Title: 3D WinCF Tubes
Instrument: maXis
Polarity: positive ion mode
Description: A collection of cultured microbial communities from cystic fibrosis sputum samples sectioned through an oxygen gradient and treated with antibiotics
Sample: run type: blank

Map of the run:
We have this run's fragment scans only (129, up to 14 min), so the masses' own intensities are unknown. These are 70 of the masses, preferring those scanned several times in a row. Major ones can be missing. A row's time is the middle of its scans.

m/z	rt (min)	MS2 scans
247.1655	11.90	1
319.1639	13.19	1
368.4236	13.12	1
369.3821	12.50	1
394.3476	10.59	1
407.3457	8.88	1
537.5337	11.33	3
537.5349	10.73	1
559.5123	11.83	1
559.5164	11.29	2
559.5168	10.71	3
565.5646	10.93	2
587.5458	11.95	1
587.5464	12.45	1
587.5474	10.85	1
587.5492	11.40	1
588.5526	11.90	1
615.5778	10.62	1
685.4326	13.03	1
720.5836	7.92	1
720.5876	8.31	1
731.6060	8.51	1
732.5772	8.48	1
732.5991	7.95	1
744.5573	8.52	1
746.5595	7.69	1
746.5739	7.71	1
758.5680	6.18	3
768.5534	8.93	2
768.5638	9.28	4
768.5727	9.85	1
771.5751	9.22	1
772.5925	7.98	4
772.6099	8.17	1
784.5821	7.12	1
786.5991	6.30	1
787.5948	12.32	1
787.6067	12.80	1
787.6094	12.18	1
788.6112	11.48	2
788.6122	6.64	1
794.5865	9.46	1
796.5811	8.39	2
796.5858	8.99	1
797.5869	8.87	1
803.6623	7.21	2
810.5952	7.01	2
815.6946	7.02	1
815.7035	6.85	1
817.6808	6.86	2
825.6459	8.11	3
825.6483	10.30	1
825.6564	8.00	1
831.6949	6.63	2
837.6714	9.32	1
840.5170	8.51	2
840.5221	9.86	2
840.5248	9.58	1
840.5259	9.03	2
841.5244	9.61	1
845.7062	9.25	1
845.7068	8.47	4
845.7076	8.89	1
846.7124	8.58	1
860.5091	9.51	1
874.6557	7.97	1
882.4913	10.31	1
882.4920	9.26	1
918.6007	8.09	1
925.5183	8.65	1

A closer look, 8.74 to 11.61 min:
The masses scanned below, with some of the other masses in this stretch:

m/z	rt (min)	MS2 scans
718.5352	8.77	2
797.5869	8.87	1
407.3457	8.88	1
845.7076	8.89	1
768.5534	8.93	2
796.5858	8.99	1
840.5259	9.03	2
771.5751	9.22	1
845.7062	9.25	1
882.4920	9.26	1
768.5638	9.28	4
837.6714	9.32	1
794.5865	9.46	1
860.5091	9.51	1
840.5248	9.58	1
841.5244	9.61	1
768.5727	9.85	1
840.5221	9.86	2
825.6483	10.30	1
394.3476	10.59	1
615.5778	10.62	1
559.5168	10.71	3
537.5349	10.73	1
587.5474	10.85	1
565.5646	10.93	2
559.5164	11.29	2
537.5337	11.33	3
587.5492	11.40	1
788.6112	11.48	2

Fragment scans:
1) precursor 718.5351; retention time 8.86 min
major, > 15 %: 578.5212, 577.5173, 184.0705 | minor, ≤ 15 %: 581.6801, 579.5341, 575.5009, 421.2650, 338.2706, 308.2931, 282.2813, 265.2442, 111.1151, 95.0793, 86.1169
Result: Composition C39H77NO8P+; not identified further.

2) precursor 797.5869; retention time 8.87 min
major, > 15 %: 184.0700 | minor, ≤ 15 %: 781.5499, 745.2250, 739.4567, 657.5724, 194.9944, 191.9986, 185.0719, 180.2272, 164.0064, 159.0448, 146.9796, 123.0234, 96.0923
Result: Best ion formula, uncertain: C45H83NO8P+. The selected precursor is its M+1 isotope peak.

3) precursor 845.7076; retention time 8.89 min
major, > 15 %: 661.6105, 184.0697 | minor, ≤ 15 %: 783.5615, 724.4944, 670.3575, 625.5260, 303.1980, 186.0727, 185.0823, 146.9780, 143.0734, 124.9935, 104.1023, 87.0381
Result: Best ion formula, uncertain: C48H98N2O7P+.

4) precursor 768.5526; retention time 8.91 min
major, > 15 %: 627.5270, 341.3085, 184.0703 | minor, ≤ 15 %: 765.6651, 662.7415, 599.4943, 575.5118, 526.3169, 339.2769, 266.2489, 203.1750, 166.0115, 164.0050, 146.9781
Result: Composition C43H79NO8P+; not identified further.

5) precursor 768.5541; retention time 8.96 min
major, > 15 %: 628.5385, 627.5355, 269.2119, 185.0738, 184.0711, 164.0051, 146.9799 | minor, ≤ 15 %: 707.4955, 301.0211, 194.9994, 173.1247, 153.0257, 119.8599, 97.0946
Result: Best ion formula, uncertain: C43H79NO8P+. Class: Glycerophospholipids.
Peak assignments:
707.4955 C41H72O7P+ (loss of C2H7NO)
628.5385 C37H75NO4P+ (loss of C6H4O4)
627.5355 C41H71O4+ (loss of C2H8NO4P)
269.2119 C16H29O3+

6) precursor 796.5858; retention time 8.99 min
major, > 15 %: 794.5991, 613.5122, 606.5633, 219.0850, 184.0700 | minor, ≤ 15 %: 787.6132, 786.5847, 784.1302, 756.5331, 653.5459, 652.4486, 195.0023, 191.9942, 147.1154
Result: Best ion formula, uncertain: C45H83NO8P+.

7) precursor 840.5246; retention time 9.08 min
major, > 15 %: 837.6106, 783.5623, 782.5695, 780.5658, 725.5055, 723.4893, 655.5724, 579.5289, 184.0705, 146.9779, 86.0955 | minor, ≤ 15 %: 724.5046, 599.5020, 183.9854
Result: Not annotated.

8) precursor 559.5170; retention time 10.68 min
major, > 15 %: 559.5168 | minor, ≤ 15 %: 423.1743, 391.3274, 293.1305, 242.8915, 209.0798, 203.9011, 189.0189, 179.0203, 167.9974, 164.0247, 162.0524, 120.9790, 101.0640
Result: Best ion formula, uncertain: C34H68N2NaO2+. This ion alone may not settle the call.

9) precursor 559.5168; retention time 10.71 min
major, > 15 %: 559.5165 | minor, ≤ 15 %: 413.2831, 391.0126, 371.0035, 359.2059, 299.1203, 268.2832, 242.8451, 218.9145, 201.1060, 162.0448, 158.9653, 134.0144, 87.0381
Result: Best ion formula, uncertain: C34H68N2NaO2+. This ion alone may not settle the call.

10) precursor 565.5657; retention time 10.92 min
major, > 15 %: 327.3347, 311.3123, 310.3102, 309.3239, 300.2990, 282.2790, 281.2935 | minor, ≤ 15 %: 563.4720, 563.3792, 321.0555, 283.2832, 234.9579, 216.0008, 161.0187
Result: [M+H]+ of C36H72N2O2; a weak lead is N-[2-(hexadecanoylamino)ethyl]octadecanamide, CCCCCCCCCCCCCCCCCC(=O)NCCNC(=O)CCCCCCCCCCCCCCC or something close to it. A better scan would help confirm this.
Peak assignments:
327.3347 C20H43N2O+
310.3102 C20H40NO+
309.3239 C20H41N2+
282.2790 C18H36NO+
281.2935 C18H37N2+

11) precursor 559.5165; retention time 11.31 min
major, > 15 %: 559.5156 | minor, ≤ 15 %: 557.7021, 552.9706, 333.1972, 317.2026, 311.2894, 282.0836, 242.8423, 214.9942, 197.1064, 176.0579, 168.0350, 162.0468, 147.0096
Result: Best ion formula, uncertain: C34H68N2NaO2+. This ion alone may not settle the call.

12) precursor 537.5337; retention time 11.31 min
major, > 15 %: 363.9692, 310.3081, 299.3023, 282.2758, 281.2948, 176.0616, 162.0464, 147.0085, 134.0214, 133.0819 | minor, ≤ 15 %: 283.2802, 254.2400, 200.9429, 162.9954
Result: Best ion formula, uncertain: C34H69N2O2+. A better scan would help confirm this. Some main peaks are unassigned, so the spectrum may be mixed.

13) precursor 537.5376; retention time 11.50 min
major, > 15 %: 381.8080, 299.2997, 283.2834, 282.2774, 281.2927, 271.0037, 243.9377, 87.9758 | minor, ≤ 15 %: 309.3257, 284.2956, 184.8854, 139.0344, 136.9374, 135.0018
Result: Best ion formula, uncertain: C34H69N2O2+. A better scan would help confirm this. Some main peaks are unassigned, so the spectrum may be mixed.

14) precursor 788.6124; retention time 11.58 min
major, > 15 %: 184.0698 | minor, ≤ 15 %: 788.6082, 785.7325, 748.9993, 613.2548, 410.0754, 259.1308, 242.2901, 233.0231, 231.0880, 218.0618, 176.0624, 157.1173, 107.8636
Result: Best ion formula, uncertain: C44H87NO8P+.

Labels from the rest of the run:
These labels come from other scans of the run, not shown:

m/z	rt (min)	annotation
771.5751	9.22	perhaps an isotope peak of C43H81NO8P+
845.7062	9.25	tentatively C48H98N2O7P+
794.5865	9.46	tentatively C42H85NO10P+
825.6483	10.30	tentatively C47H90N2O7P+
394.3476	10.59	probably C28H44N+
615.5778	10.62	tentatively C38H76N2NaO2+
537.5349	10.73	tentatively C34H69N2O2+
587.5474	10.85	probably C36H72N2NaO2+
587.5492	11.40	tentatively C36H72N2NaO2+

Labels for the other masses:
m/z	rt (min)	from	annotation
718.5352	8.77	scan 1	probably C39H77NO8P+
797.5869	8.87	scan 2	perhaps an isotope peak of C45H83NO8P+
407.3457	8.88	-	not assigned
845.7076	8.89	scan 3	tentatively C48H98N2O7P+
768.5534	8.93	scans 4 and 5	probably C43H79NO8P+
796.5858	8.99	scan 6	tentatively C45H83NO8P+
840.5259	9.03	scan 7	not assigned
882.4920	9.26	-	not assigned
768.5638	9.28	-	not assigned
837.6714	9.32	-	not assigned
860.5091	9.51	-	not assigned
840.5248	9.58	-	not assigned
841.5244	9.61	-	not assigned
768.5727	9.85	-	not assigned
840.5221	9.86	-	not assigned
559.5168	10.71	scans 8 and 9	tentatively C34H68N2NaO2+
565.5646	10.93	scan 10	tentatively N-[2-(hexadecanoylamino)ethyl]octadecanamide or an isomer, C36H72N2O2 [M+H]+, usually a lab contaminant
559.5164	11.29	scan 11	tentatively C34H68N2NaO2+
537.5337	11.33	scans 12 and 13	tentatively C34H69N2O2+ (the spectrum may be mixed)
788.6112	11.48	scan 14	tentatively C44H87NO8P+